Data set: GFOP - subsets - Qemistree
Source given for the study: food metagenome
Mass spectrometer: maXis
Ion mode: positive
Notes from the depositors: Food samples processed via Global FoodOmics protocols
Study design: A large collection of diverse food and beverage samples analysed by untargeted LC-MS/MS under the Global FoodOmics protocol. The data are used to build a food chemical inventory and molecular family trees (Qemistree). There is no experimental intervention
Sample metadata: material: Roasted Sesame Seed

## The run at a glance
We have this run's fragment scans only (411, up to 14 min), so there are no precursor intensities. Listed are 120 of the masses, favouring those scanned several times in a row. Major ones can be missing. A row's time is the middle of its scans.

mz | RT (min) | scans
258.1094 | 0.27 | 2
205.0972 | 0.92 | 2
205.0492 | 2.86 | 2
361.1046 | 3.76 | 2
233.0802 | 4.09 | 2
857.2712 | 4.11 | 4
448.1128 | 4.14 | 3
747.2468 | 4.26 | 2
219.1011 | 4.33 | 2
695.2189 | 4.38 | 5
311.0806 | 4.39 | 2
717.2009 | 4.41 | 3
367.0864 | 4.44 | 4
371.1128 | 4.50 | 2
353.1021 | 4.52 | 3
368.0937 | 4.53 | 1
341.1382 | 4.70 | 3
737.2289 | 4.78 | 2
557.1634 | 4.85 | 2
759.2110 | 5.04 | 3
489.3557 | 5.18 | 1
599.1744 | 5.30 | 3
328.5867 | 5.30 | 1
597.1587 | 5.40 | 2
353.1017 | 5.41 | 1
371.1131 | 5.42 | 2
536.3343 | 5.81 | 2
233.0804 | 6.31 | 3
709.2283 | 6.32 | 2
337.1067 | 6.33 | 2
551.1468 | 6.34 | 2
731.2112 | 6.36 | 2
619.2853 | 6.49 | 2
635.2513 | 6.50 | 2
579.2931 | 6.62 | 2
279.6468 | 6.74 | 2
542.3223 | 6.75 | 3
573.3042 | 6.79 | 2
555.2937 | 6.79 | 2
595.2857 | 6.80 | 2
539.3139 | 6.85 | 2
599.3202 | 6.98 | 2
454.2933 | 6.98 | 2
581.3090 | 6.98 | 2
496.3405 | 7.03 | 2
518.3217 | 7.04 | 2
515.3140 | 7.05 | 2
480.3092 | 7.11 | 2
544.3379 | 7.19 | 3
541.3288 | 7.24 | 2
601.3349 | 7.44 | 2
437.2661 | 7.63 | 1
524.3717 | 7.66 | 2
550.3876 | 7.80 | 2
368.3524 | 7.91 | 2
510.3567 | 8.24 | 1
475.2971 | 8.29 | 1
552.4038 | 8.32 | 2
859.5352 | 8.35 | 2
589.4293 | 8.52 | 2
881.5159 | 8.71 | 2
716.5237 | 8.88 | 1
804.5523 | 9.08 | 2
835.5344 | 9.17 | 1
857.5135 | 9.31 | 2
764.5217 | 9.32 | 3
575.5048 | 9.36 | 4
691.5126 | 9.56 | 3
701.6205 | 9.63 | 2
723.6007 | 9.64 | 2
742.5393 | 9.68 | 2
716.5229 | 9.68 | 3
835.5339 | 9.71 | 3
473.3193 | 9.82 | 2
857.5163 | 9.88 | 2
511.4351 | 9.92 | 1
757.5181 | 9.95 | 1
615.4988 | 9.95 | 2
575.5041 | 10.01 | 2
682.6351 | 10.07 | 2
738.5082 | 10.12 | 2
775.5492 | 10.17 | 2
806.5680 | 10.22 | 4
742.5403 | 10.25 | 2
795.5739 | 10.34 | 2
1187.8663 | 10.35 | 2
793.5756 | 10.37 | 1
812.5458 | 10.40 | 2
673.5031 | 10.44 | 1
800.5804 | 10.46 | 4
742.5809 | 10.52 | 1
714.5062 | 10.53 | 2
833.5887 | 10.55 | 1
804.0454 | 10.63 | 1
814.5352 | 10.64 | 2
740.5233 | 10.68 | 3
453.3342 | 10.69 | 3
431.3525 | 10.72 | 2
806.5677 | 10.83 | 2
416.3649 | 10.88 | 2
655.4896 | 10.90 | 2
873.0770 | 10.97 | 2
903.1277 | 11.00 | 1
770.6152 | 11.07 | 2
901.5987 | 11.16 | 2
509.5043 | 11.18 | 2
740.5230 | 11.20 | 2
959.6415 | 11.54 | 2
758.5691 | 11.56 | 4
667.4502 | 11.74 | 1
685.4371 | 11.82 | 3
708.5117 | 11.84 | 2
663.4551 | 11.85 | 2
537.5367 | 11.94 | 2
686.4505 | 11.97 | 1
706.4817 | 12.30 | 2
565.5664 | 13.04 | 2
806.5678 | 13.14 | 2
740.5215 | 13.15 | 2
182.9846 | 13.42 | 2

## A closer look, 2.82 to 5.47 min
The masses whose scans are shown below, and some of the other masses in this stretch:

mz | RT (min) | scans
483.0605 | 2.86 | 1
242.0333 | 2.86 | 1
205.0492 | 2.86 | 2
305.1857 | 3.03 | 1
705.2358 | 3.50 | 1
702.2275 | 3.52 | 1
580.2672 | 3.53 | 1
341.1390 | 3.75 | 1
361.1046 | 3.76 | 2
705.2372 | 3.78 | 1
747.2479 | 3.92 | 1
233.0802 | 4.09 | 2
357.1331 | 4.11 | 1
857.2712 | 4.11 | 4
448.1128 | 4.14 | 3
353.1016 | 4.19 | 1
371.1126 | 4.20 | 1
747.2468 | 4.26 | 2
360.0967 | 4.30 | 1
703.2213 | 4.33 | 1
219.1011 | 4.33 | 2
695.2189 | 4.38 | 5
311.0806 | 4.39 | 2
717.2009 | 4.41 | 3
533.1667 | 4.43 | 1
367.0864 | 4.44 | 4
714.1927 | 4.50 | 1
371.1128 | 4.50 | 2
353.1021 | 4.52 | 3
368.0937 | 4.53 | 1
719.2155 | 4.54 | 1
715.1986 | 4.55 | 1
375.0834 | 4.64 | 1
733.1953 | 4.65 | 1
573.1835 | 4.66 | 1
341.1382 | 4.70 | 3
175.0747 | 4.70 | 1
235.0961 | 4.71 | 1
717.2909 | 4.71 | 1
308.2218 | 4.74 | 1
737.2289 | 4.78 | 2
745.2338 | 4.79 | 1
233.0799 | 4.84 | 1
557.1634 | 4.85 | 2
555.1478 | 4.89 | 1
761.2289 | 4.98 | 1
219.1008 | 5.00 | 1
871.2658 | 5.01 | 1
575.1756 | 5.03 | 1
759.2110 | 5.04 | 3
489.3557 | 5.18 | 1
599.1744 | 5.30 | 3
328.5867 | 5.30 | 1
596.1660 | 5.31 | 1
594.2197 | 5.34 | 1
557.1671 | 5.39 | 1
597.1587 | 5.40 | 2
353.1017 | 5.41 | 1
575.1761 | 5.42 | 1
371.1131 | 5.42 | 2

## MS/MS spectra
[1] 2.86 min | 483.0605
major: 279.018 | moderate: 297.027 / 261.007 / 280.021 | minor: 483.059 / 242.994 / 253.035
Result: Ranked ion formulas (unconfirmed): C20H19O12S+, score 0.44.

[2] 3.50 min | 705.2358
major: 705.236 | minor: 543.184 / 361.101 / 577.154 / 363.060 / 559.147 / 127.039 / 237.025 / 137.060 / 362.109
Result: Precursor loses C6H10O5 to 543.184. Tentative composition C32H42NaO16+.
Possible structures for C32H42O16 [M+Na]+ (probability):
  Pinoresinol diglucoside, COc1cc(C2OCC3C(c4ccc(OC5OC(CO)C(O)C(O)C5O)c(OC)c4)OCC23)ccc1OC1OC(CO)C(O)C(O)C1O: 23%
  COc1cc(CC2COC(=O)C2Cc2ccc(OC3OC(CO)C(O)C(O)C3O)c(OC)c2)ccc1OC1OC(CO)C(O)C(O)C1O: 5%
  not listed: 72%

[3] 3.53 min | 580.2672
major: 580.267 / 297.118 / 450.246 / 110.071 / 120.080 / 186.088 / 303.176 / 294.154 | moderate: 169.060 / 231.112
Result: Small ions: 120.080 C8H10N+.

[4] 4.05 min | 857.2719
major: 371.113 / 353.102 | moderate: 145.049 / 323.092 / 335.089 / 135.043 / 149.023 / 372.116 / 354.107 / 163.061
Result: Tentatively O=C(c1ccc2c(c1)OCO2)C1COC(c2ccc3c(c2)OCO3)C1COC1OC(CO)C(OC2OC(CO)C(OC3OC(CO)C(O)C(O)C3O)C(O)C2O)C(O)C1O or a related isomer (C38H48O22, [M+H]+).

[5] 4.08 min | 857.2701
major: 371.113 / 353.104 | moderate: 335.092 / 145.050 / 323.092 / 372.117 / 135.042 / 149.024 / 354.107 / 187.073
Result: Tentatively O=C(c1ccc2c(c1)OCO2)C1COC(c2ccc3c(c2)OCO3)C1COC1OC(CO)C(OC2OC(CO)C(OC3OC(CO)C(O)C(O)C3O)C(O)C2O)C(O)C1O or a related isomer (C38H48O22, [M+H]+).

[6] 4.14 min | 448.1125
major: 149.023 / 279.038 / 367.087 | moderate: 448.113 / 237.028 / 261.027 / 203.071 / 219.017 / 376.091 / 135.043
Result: Ranked ion formulas (unconfirmed): C16H23N3O10P+, score 0.14.

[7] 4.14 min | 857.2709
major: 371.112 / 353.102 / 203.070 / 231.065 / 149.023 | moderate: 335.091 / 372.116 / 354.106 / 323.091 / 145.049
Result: Tentatively O=C(c1ccc2c(c1)OCO2)C1COC(c2ccc3c(c2)OCO3)C1COC1OC(CO)C(OC2OC(CO)C(OC3OC(CO)C(O)C(O)C3O)C(O)C2O)C(O)C1O or a related isomer (C38H48O22, [M+H]+).

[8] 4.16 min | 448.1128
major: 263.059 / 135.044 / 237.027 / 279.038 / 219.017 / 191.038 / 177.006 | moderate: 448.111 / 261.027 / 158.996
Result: Reads as calcium adduct ion (CaC16H26NO11+).

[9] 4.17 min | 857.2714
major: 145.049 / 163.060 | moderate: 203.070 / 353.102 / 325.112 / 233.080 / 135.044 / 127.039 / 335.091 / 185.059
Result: Tentatively OCC1OC(OCC2OC(Oc3cc4c(cc3C3OCC5C(c6ccc7c(c6)OCO7)OCC35)OCO4)C(OC3OC(CO)C(O)C(O)C3O)C(O)C2O)C(O)C(O)C1O or a related isomer (C38H48O22, [M+H]+).
Possible structures for C38H48O22 [M+H]+ (probability):
  OCC1OC(OCC2OC(Oc3cc4c(cc3C3OCC5C(c6ccc7c(c6)OCO7)OCC35)OCO4)C(OC3OC(CO)C(O)C(O)C3O)C(O)C2O)C(O)C(O)C1O: 26%
  OCC1OC(OCC2OC(Oc3cc4c(cc3C3OCC5C(c6ccc7c(c6)OCO7)OCC35)OCO4)C(O)C(OC3OC(CO)C(O)C(O)C3O)C2O)C(O)C(O)C1O: 7%
  OCC1OC(OCC2OC(OCC3OC(Oc4cc5c(cc4C4OCC6C(c7ccc8c(c7)OCO8)OCC46)OCO5)C(O)C(O)C3O)C(O)C(O)C2O)C(O)C(O)C1O: 5%
  OCC1OC(OCC2OC(Oc3cc(C4OCC5C(c6ccc7c(c6)OCO7)OCC45)cc4c3OCO4)C(OC3OC(CO)C(O)C(O)C3O)C(O)C2O)C(O)C(O)C1O: 5%
  not listed: 57%

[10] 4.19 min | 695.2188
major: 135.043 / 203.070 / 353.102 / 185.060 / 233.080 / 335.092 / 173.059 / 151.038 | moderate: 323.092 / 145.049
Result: Ion C32H39O17+, likely [M+H]+ of C32H38O17; structure open. Likely class: Lignan glycosides.
Possible structures for C32H38O17 [M+H]+ (probability):
  Neocuscutoside C, OCC1OC(OCC2OC(Oc3cc4c(cc3C3OCC5C(c6ccc7c(c6)OCO7)OCC35)OCO4)C(O)C(O)C2O)C(O)C(O)C1O: 20%
  Sesaminol glucosyl-(1->2)-glucoside, OCC1OC(OC2C(Oc3cc4c(cc3C3OCC5C(c6ccc7c(c6)OCO7)OCC35)OCO4)OC(CO)C(O)C2O)C(O)C(O)C1O: 16%
  OCC1OC(OC2C(CO)OC(Oc3cc4c(cc3C3OCC5C(c6ccc7c(c6)OCO7)OCC35)OCO4)C(O)C2O)C(O)C(O)C1O: 7%
  OCC1OC(OC2C(O)C(CO)OC(Oc3cc4c(cc3C3OCC5C(c6ccc7c(c6)OCO7)OCC35)OCO4)C2O)C(O)C(O)C1O: 4%
  not listed: 53%

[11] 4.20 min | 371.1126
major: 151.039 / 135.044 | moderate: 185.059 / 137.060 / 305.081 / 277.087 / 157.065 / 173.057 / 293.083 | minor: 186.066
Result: Tentatively Oc1c(C2OCC3C(c4ccc5c(c4)OCO5)OCC23)ccc2c1OCO2 or a related isomer (C20H18O7, [M+H]+).

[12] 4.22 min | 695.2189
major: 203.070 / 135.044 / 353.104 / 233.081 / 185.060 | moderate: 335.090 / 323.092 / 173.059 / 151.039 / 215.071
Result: Ion C32H39O17+, likely [M+H]+ of C32H38O17; structure open. Likely class: Lignan glycosides.
Possible structures for C32H38O17 [M+H]+ (probability):
  Neocuscutoside C, OCC1OC(OCC2OC(Oc3cc4c(cc3C3OCC5C(c6ccc7c(c6)OCO7)OCC35)OCO4)C(O)C(O)C2O)C(O)C(O)C1O: 20%
  Sesaminol glucosyl-(1->2)-glucoside, OCC1OC(OC2C(Oc3cc4c(cc3C3OCC5C(c6ccc7c(c6)OCO7)OCC35)OCO4)OC(CO)C(O)C2O)C(O)C(O)C1O: 16%
  OCC1OC(OC2C(CO)OC(Oc3cc4c(cc3C3OCC5C(c6ccc7c(c6)OCO7)OCC35)OCO4)C(O)C2O)C(O)C(O)C1O: 7%
  OCC1OC(OC2C(O)C(CO)OC(Oc3cc4c(cc3C3OCC5C(c6ccc7c(c6)OCO7)OCC35)OCO4)C2O)C(O)C(O)C1O: 4%
  not listed: 53%

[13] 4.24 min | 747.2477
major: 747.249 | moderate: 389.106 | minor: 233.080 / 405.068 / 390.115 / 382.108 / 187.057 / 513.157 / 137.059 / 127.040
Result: Tentative composition C34H44NaO17+. Likely class: Lignan glycosides.

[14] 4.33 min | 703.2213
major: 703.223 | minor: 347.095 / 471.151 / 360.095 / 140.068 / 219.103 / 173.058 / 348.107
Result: Tentative composition C32H40NaO16+.

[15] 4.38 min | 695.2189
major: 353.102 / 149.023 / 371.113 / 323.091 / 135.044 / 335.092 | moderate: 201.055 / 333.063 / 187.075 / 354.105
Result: Precursor loses C12H20O10 to 371.113. Tentatively O=C(c1ccc2c(c1)OCO2)C1COC(c2ccc3c(c2)OCO3)C1COC1OC(CO)C(OC2OC(CO)C(O)C(O)C2O)C(O)C1O or a related isomer (C32H38O17, [M+H]+). Likely class: Lignan glycosides.

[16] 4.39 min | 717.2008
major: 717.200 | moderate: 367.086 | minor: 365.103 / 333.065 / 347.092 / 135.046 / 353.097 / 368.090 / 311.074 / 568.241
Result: Elutes with scan 15, and together they fit one molecule, C32H38O17, as [M+H]+ there and [M+Na]+ here. Tentatively O=C(c1ccc2c(c1)OCO2)C1COC(c2ccc3c(c2)OCO3)C1COC1OC(CO)C(OC2OC(CO)C(O)C(O)C2O)C(O)C1O or a related isomer (C32H38O17, [M+Na]+).
Possible structures for C32H38O17 [M+Na]+ (probability):
  O=C(c1ccc2c(c1)OCO2)C1COC(c2ccc3c(c2)OCO3)C1COC1OC(CO)C(OC2OC(CO)C(O)C(O)C2O)C(O)C1O: 6%
  O=C(c1ccc2c(c1)OCO2)C1COC(c2ccc3c(c2)OCO3)C1COC1OC(CO)C(O)C(O)C1OC1OC(CO)C(O)C(O)C1O: 6%
  not listed: 88%

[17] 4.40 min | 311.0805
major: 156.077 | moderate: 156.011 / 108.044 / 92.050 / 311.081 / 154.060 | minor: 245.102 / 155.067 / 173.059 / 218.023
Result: [M+H]+ of C12H14N4O4S, probably Sulfadimethoxine, COc1cc(NS(=O)(=O)c2ccc(N)cc2)nc(OC)n1. Likely class: Benzene and substituted derivatives.
Possible structures for C12H14N4O4S [M+H]+ (probability):
  Sulfadimethoxine, COc1cc(NS(=O)(=O)c2ccc(N)cc2)nc(OC)n1: 79%
  sulphamoprine, COc1cc(OC)nc(NS(=O)(=O)c2ccc(N)cc2)n1: 9%
  Sulfadoxine, COc1ncnc(NS(=O)(=O)c2ccc(N)cc2)c1OC: 5%
  not listed: 7%

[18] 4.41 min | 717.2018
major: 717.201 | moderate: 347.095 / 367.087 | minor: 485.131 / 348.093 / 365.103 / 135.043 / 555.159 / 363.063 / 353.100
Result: Comes out with scan 15, and the two masses fit one molecule, C32H38O17, as [M+H]+ there and [M+Na]+ here. The ion is then C32H38NaO17+.
Possible structures for C32H38O17 [M+Na]+ (probability):
  Neocuscutoside C, OCC1OC(OCC2OC(Oc3cc4c(cc3C3OCC5C(c6ccc7c(c6)OCO7)OCC35)OCO4)C(O)C(O)C2O)C(O)C(O)C1O: 13%
  Sesaminol glucosyl-(1->2)-glucoside, OCC1OC(OC2C(Oc3cc4c(cc3C3OCC5C(c6ccc7c(c6)OCO7)OCC35)OCO4)OC(CO)C(O)C2O)C(O)C(O)C1O: 6%
  OCC1OC(OC2C(CO)OC(Oc3cc4c(cc3C3OCC5C(c6ccc7c(c6)OCO7)OCC35)OCO4)C(O)C2O)C(O)C(O)C1O: 6%
  not listed: 75%

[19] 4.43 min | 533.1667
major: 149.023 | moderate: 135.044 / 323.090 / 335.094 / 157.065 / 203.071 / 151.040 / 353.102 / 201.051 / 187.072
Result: Precursor loses C6H12O6 to 353.102. Tentatively OCC1OC(OC2OC(c3ccc4c(c3)OCO4)C3COC(c4ccc5c(c4)OCO5)C23)C(O)C(O)C1O or a related isomer (C26H28O12, [M+H]+).
Possible structures for C26H28O12 [M+H]+ (probability):
  OCC1OC(OC2OC(c3ccc4c(c3)OCO4)C3COC(c4ccc5c(c4)OCO5)C23)C(O)C(O)C1O: 24%
  Sesaminol glucoside, OCC1OC(Oc2cc3c(cc2C2OCC4C(c5ccc6c(c5)OCO6)OCC24)OCO3)C(O)C(O)C1O: 5%
  not listed: 71%

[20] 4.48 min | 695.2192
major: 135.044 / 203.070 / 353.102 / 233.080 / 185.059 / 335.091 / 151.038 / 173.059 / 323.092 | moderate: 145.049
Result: Ion C32H39O17+, likely [M+H]+ of C32H38O17; structure open. Likely class: Lignan glycosides.
Possible structures for C32H38O17 [M+H]+ (probability):
  Neocuscutoside C, OCC1OC(OCC2OC(Oc3cc4c(cc3C3OCC5C(c6ccc7c(c6)OCO7)OCC35)OCO4)C(O)C(O)C2O)C(O)C(O)C1O: 20%
  Sesaminol glucosyl-(1->2)-glucoside, OCC1OC(OC2C(Oc3cc4c(cc3C3OCC5C(c6ccc7c(c6)OCO7)OCC35)OCO4)OC(CO)C(O)C2O)C(O)C(O)C1O: 16%
  OCC1OC(OC2C(CO)OC(Oc3cc4c(cc3C3OCC5C(c6ccc7c(c6)OCO7)OCC35)OCO4)C(O)C2O)C(O)C(O)C1O: 7%
  OCC1OC(OC2C(O)C(CO)OC(Oc3cc4c(cc3C3OCC5C(c6ccc7c(c6)OCO7)OCC35)OCO4)C2O)C(O)C(O)C1O: 4%
  not listed: 53%

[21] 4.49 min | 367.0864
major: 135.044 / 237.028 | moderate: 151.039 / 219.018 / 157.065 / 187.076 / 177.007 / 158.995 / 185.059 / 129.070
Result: Reads as calcium adduct ion (CaC7H23N2O12+).

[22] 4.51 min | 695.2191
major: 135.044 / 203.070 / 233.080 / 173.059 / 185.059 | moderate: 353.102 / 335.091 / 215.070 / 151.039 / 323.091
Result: Ion C32H39O17+, likely [M+H]+ of C32H38O17; structure open. Likely class: Lignan glycosides.
Possible structures for C32H38O17 [M+H]+ (probability):
  Neocuscutoside C, OCC1OC(OCC2OC(Oc3cc4c(cc3C3OCC5C(c6ccc7c(c6)OCO7)OCC35)OCO4)C(O)C(O)C2O)C(O)C(O)C1O: 20%
  Sesaminol glucosyl-(1->2)-glucoside, OCC1OC(OC2C(Oc3cc4c(cc3C3OCC5C(c6ccc7c(c6)OCO7)OCC35)OCO4)OC(CO)C(O)C2O)C(O)C(O)C1O: 16%
  OCC1OC(OC2C(CO)OC(Oc3cc4c(cc3C3OCC5C(c6ccc7c(c6)OCO7)OCC35)OCO4)C(O)C2O)C(O)C(O)C1O: 7%
  OCC1OC(OC2C(O)C(CO)OC(Oc3cc4c(cc3C3OCC5C(c6ccc7c(c6)OCO7)OCC35)OCO4)C2O)C(O)C(O)C1O: 4%
  not listed: 53%

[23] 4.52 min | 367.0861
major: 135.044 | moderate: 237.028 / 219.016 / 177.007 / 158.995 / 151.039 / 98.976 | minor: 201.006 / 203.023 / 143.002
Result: Reads as calcium adduct ion (CaC7H23N2O12+).

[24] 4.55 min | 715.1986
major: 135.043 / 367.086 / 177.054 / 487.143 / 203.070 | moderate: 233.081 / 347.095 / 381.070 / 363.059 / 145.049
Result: Ranked ion formulas (unconfirmed): C33H35N2O16+, score 0.09.

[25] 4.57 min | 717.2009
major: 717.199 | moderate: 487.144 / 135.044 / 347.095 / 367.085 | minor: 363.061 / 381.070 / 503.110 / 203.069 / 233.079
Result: Appears at about the same time as scan 15, and together they fit one molecule, C32H38O17, as [M+H]+ there and [M+Na]+ here. So this ion is probably C32H38NaO17+.
Possible structures for C32H38O17 [M+Na]+ (probability):
  Sesaminol glucosyl-(1->2)-glucoside, OCC1OC(OC2C(Oc3cc4c(cc3C3OCC5C(c6ccc7c(c6)OCO7)OCC35)OCO4)OC(CO)C(O)C2O)C(O)C(O)C1O: 12%
  OCC1OC(OC2C(CO)OC(Oc3cc4c(cc3C3OCC5C(c6ccc7c(c6)OCO7)OCC35)OCO4)C(O)C2O)C(O)C(O)C1O: 5%
  O=C(c1ccc2c(c1)OCO2)C1COC(c2ccc3c(c2)OCO3)C1COC1OC(CO)C(OC2OC(CO)C(O)C(O)C2O)C(O)C1O: 4%
  Neocuscutoside C, OCC1OC(OCC2OC(Oc3cc4c(cc3C3OCC5C(c6ccc7c(c6)OCO7)OCC35)OCO4)C(O)C(O)C2O)C(O)C(O)C1O: 4%
  not listed: 75%

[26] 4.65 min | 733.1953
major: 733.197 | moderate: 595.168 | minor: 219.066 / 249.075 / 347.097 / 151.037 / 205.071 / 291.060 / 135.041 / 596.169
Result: Tentative composition C32H38NaO18+.

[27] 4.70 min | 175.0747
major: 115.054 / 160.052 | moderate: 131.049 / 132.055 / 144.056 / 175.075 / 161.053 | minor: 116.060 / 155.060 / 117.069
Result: Precursor loses C2H4O2 to 115.054. Ion C11H11O2+, likely [M+H]+ of C11H10O2; structure open.
Possible structures for C11H10O2 [M+H]+ (probability):
  8-Methoxynaphthalene-1-ol, COc1cccc2cccc(O)c12: 18%
  not listed: 82%

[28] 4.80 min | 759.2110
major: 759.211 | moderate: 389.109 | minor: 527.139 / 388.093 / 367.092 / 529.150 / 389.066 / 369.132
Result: Tentative composition C34H40NaO18+.

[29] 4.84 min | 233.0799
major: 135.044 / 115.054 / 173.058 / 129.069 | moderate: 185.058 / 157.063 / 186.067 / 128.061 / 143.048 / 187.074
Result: Precursor loses CH2O2 to 187.074, C2H4O2 to 173.058. Ion C13H13O4+, likely [M+H]+ of C13H12O4; structure open. Likely class: Benzodioxoles.
Possible structures (probability):
  Samin, OC1OCC2C(c3ccc4c(c3)OCO4)OCC12 as [M+H-H2O]+: 8%
  O=C1CC(C=Cc2ccc3c(c2)OCO3)CO1 as [M+H]+ (in silico): 4%
  5-(1,3-benzodioxol-5-yl)-3-methylpenta-2,4-dienoic acid, CC(C=Cc1ccc2c(c1)OCO2)=CC(=O)O as [M+H]+: 4%
  not listed: 84%

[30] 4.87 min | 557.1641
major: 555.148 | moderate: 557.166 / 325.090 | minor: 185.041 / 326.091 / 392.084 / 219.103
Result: Ion formula C26H30NaO12+; adduct and structure open. A better scan would help confirm this.

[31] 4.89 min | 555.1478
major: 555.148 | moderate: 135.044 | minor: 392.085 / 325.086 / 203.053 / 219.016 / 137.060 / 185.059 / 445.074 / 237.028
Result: Tentative composition C26H28NaO12+.

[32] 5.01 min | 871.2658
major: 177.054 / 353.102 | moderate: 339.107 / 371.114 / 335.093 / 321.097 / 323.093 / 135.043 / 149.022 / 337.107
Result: Tentative composition C42H47O20+.

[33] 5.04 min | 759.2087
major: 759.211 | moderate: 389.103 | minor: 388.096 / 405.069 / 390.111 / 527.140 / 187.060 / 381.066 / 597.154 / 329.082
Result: Precursor loses C6H10O5 to 597.154. Tentative composition C34H40NaO18+.

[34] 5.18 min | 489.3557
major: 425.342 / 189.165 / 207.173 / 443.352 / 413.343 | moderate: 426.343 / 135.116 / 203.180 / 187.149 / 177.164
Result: Ion C30H49O5+, likely [M+H]+ of C30H48O5; structure open. Likely class: Prenol lipids.
Possible structures for C30H48O5 [M+H]+ (probability):
  Asiatic Acid, CC1CCC2(C(=O)O)CCC3(C)C(=CCC4C5(C)CC(O)C(O)C(C)(CO)C5CCC43C)C2C1C: 20%
  bayogenin, CC1(C)CCC2(C(=O)O)CCC3(C)C(=CCC4C5(C)CC(O)C(O)C(C)(CO)C5CCC43C)C2C1: 8%
  euscaphic acid, CC1CCC2(C(=O)O)CCC3(C)C(=CCC4C5(C)CC(O)C(O)C(C)(C)C5CCC43C)C2C1(C)O: 7%
  nipponogenin E, CC1(CO)CCC2(C(=O)O)CCC3(C)C(=CCC4C5(C)CCC(O)C(C)(CO)C5CCC43C)C2C1: 6%
  spathodic acid, CC1(C)CCC2(C(=O)O)CCC3(C)C(=CCC4C5(C)CCC(O)C(C)(CO)C5CCC43C)C2C1O: 4%
  not listed: 55%

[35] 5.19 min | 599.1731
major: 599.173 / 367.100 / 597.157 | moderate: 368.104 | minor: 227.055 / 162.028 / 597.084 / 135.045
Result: Ion C28H32NaO13+, likely [M+Na]+ of C28H32O13; structure open.

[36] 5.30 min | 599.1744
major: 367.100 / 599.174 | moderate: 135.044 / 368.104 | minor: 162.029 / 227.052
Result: Ion C28H32NaO13+, likely [M+Na]+ of C28H32O13; structure open.

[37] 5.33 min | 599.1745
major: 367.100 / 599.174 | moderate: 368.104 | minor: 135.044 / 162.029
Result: Ion C28H32NaO13+, likely [M+Na]+ of C28H32O13; structure open.

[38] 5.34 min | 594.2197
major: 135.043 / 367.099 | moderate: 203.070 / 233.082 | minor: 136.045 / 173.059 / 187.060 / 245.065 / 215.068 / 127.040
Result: Appears at about the same time as scan 35, and together they fit one molecule, C28H32O13, as [M+Na]+ there and [M+NH4]+ here. So this ion is probably C28H36NO13+.

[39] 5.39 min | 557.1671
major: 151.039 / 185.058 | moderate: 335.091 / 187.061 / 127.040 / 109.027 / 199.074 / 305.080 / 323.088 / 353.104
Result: Tentative composition C28H29O12+. A better scan would help confirm this.

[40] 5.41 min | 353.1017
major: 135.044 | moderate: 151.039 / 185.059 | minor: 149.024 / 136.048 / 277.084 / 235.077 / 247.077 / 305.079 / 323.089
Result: Ion formula C20H17O6+; adduct and structure open.

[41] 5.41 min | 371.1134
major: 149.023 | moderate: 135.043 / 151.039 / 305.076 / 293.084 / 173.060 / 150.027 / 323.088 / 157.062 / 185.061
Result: Ion C20H19O7+, likely [M+H]+ of C20H18O7; structure open.
Possible structures for C20H18O7 [M+H]+ (probability):
  Sesaminone, O=C(c1ccc2c(c1)OCO2)C1COC(c2ccc3c(c2)OCO3)C1CO: 15%
  4-Hydroxysesamin, OC1OC(c2ccc3c(c2)OCO3)C2COC(c3ccc4c(c3)OCO4)C12: 9%
  paulownin, OC12COC(c3ccc4c(c3)OCO4)C1COC2c1ccc2c(c1)OCO2: 7%
  OC1OCC2C(c3ccc4c(c3)OCO4)OC(c3ccc4c(c3)OCO4)C12: 3%
  OC1(c2ccc3c(c2)OCO3)OCC2C(c3ccc4c(c3)OCO4)OCC21 (in silico): 3%
  not listed: 63%

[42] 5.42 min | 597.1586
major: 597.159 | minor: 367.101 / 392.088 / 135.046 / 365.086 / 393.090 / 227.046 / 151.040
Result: Ion C28H30NaO13+, likely [M+Na]+ of C28H30O13; structure open.
Possible structures for C28H30O13 [M+Na]+ (probability):
  CC(=O)OCC1OC(Oc2cc3c(cc2C2OCC4C(c5ccc6c(c5)OCO6)OCC24)OCO3)C(O)C(O)C1O (in silico): 14%
  CC(=O)OC1C(O)C(CO)OC(Oc2cc3c(cc2C2OCC4C(c5ccc6c(c5)OCO6)OCC24)OCO3)C1O (in silico): 4%
  not listed: 82%

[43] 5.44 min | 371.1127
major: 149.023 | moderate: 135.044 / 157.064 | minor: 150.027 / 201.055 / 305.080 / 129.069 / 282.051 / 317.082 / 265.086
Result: Ion C20H19O7+, likely [M+H]+ of C20H18O7; structure open. Likely class: Furanoid lignans.
Possible structures for C20H18O7 [M+H]+ (probability):
  Sesaminone, O=C(c1ccc2c(c1)OCO2)C1COC(c2ccc3c(c2)OCO3)C1CO: 15%
  4-Hydroxysesamin, OC1OC(c2ccc3c(c2)OCO3)C2COC(c3ccc4c(c3)OCO4)C12: 9%
  paulownin, OC12COC(c3ccc4c(c3)OCO4)C1COC2c1ccc2c(c1)OCO2: 7%
  OC1OCC2C(c3ccc4c(c3)OCO4)OC(c3ccc4c(c3)OCO4)C12: 3%
  OC1(c2ccc3c(c2)OCO3)OCC2C(c3ccc4c(c3)OCO4)OCC21 (in silico): 3%
  not listed: 63%

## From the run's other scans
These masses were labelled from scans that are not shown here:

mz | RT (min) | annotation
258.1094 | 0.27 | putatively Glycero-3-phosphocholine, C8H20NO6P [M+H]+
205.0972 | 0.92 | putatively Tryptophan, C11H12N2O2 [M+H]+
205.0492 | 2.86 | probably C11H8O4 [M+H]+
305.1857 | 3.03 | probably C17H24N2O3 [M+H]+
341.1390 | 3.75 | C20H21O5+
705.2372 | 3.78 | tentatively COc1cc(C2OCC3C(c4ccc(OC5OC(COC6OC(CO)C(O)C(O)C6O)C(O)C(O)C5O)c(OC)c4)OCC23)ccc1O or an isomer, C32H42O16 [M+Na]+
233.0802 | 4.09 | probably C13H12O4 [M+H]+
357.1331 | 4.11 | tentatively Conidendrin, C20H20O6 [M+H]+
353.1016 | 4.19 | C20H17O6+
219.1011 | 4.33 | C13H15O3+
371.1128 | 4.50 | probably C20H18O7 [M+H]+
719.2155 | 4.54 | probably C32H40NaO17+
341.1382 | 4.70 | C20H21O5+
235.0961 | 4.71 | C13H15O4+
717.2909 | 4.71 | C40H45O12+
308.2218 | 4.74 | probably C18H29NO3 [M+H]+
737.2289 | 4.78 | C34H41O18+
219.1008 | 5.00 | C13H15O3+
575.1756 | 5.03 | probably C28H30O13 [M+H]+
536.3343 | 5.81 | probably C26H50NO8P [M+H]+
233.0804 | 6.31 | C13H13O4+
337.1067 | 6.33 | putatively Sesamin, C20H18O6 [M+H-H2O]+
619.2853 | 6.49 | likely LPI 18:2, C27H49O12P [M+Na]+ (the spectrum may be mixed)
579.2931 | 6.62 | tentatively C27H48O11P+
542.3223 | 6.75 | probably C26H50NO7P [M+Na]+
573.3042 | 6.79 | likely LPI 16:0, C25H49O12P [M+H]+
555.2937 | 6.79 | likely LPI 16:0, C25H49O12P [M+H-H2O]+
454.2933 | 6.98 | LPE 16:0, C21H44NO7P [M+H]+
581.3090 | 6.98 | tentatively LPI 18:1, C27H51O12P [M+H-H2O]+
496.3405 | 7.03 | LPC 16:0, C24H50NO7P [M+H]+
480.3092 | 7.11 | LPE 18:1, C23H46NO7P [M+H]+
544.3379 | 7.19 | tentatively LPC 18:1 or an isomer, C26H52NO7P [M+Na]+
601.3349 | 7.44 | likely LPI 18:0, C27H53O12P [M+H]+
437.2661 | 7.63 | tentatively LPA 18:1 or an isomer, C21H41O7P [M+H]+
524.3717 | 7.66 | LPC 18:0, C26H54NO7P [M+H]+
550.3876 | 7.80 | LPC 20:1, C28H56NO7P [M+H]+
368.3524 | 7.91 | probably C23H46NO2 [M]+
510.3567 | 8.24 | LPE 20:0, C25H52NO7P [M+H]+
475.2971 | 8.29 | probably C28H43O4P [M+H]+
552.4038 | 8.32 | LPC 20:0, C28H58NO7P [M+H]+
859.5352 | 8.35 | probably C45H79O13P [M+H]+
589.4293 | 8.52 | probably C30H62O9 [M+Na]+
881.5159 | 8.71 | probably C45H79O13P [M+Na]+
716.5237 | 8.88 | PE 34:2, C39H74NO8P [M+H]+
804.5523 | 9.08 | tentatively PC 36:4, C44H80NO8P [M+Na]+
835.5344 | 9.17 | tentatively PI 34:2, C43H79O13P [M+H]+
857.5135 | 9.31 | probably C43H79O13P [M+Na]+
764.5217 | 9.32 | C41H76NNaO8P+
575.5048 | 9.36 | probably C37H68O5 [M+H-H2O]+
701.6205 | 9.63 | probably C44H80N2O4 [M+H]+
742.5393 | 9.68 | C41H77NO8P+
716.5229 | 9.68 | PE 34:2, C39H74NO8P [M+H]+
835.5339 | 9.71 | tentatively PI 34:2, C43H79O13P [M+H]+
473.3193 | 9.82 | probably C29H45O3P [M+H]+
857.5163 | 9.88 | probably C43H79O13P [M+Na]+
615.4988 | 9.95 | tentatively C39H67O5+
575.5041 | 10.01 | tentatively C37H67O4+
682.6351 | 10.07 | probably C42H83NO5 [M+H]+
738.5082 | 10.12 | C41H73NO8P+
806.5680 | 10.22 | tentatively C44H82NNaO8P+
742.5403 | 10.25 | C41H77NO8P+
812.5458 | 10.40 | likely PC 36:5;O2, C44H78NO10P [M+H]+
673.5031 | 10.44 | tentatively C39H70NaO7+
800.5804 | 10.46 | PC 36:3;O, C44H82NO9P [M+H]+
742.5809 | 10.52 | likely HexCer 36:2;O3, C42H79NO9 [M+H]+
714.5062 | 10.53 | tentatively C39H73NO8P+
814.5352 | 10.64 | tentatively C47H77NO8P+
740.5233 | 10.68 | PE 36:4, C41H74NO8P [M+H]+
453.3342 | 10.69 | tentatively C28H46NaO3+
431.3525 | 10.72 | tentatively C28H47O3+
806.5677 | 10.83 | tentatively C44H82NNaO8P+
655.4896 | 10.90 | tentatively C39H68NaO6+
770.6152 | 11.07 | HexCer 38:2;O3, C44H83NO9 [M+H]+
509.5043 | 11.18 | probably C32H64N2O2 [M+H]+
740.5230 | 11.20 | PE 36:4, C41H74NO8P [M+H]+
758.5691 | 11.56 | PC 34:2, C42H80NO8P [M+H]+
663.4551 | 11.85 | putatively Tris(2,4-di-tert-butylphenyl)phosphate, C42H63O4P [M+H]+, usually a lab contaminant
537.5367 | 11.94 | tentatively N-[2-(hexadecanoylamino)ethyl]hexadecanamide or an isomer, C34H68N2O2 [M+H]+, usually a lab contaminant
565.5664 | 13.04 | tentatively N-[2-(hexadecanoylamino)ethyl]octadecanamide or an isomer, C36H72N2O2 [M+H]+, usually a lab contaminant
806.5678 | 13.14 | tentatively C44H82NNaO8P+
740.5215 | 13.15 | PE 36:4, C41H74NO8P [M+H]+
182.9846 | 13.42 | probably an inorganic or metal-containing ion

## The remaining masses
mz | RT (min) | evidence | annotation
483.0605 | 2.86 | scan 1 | unassigned
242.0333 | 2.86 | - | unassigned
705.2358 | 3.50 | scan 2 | tentatively C32H42NaO16+
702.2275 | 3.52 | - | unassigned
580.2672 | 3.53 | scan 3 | unassigned
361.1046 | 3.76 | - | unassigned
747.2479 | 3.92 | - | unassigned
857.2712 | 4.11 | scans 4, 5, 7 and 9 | tentatively O=C(c1ccc2c(c1)OCO2)C1COC(c2ccc3c(c2)OCO3)C1COC1OC(CO)C(OC2OC(CO)C(OC3OC(CO)C(O)C(O)C3O)C(O)C2O)C(O)C1O or an isomer, C38H48O22 [M+H]+
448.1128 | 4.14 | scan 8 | probably a calcium adduct ion
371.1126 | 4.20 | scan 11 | tentatively Oc1c(C2OCC3C(c4ccc5c(c4)OCO5)OCC23)ccc2c1OCO2 or an isomer, C20H18O7 [M+H]+
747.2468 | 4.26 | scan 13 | tentatively C34H44NaO17+
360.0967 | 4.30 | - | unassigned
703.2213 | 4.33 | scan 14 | tentatively C32H40NaO16+
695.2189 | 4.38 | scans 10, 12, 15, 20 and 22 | tentatively O=C(c1ccc2c(c1)OCO2)C1COC(c2ccc3c(c2)OCO3)C1COC1OC(CO)C(OC2OC(CO)C(O)C(O)C2O)C(O)C1O or an isomer, C32H38O17 [M+H]+
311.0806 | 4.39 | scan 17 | likely Sulfadimethoxine, C12H14N4O4S [M+H]+, often an added standard
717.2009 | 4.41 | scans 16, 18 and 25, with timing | probably [M+Na]+ of the molecule that gives 695.2189 (C32H38O17)
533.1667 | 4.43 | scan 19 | tentatively OCC1OC(OC2OC(c3ccc4c(c3)OCO4)C3COC(c4ccc5c(c4)OCO5)C23)C(O)C(O)C1O or an isomer, C26H28O12 [M+H]+
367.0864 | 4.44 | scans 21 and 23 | probably a calcium adduct ion
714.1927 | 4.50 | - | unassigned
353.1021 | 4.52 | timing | probably [M+H-H2O]+ of the molecule that gives 371.1128 (C20H18O7)
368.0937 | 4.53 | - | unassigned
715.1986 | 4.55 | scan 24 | unassigned
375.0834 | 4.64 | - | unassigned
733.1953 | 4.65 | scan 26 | tentatively C32H38NaO18+
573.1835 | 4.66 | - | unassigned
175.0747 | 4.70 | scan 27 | probably C11H10O2 [M+H]+
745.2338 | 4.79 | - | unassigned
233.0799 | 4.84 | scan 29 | probably C13H12O4 [M+H]+
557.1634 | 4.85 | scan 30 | probably C26H30NaO12+
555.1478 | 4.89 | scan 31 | tentatively C26H28NaO12+
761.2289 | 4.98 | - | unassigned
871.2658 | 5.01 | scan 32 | tentatively C42H47O20+
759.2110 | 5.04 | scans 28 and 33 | tentatively C34H40NaO18+
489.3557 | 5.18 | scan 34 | probably C30H48O5 [M+H]+
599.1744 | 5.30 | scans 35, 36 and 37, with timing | probably [M+Na]+ of the molecule that gives 594.2197 (C28H32O13)
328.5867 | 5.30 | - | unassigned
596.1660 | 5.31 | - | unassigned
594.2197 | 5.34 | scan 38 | probably C28H32O13 [M+NH4]+
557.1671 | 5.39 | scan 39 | tentatively C28H29O12+
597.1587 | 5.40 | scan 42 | probably C28H30O13 [M+Na]+
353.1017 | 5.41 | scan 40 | C20H17O6+
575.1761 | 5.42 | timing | probably [M+H]+ of the molecule that gives 597.1587 (C28H30O13)
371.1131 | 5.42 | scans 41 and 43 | probably C20H18O7 [M+H]+
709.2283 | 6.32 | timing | probably [2M+H]+ of the molecule that gives 337.1067 (putatively Sesamin)
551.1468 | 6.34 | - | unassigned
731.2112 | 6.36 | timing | probably [2M+Na]+ of the molecule that gives 337.1067 (putatively Sesamin)
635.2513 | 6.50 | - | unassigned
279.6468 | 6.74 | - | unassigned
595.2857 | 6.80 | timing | probably [M+Na]+ of the molecule that gives 573.3042 (likely LPI 16:0)
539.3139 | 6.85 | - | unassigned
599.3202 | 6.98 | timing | probably [M+H]+ of the molecule that gives 581.3090 (tentatively LPI 18:1)
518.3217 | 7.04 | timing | probably [M+Na]+ of the molecule that gives 496.3405 (LPC 16:0)
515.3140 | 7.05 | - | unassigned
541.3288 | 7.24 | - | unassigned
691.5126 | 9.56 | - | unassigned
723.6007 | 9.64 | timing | probably [M+Na]+ of the molecule that gives 701.6205 (C44H80N2O4)
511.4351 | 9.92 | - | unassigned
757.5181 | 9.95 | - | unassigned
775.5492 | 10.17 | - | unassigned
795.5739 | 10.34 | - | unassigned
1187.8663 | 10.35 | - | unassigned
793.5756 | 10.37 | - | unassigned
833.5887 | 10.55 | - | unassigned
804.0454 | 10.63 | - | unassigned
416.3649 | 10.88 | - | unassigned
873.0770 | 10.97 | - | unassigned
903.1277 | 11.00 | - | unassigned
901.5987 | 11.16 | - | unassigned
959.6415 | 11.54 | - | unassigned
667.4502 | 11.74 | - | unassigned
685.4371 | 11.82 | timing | probably [M+Na]+ of the molecule that gives 663.4551 (putatively Tris(2,4-di-tert-butylphenyl)phosphate), usually a lab contaminant
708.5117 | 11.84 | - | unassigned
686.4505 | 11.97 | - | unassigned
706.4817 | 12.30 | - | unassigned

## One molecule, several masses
- At 4.38 min, 2 masses probably come from one molecule, tentatively O=C(c1ccc2c(c1)OCO2)C1COC(c2ccc3c(c2)OCO3)C1COC1OC(CO)C(OC2OC(CO)C(O)C(O)C2O)C(O)C1O or an isomer (C32H38O17): 695.2189 [M+H]+ and 717.2009 [M+Na]+.
- At 4.50 min, 2 masses probably come from one molecule, C20H18O7: 371.1128 [M+H]+ and 353.1021 [M+H-H2O]+.
- At 5.34 min, 2 masses probably come from one molecule, C28H32O13: 594.2197 [M+NH4]+ and 599.1744 [M+Na]+.
- At 5.40 min, 2 masses probably come from one molecule, C28H30O13: 597.1587 [M+Na]+ and 575.1761 [M+H]+.
- At 6.33 min, 3 masses probably come from one molecule, putatively Sesamin (C20H18O6): 337.1067 [M+H-H2O]+, 709.2283 [2M+H]+ and 731.2112 [2M+Na]+.
- At 6.79 min, 2 masses probably come from one molecule, likely LPI 16:0 (C25H49O12P): 573.3042 [M+H]+ and 595.2857 [M+Na]+.
- At 6.98 min, 2 masses probably come from one molecule, tentatively LPI 18:1 (C27H51O12P): 581.3090 [M+H-H2O]+ and 599.3202 [M+H]+.
- At 7.03 min, 2 masses probably come from one molecule, LPC 16:0 (C24H50NO7P): 496.3405 [M+H]+ and 518.3217 [M+Na]+.
- At 9.63 min, 2 masses probably come from one molecule, C44H80N2O4: 701.6205 [M+H]+ and 723.6007 [M+Na]+.
- At 11.85 min, 2 masses probably come from one molecule, putatively Tris(2,4-di-tert-butylphenyl)phosphate (C42H63O4P), usually a lab contaminant: 663.4551 [M+H]+ and 685.4371 [M+Na]+.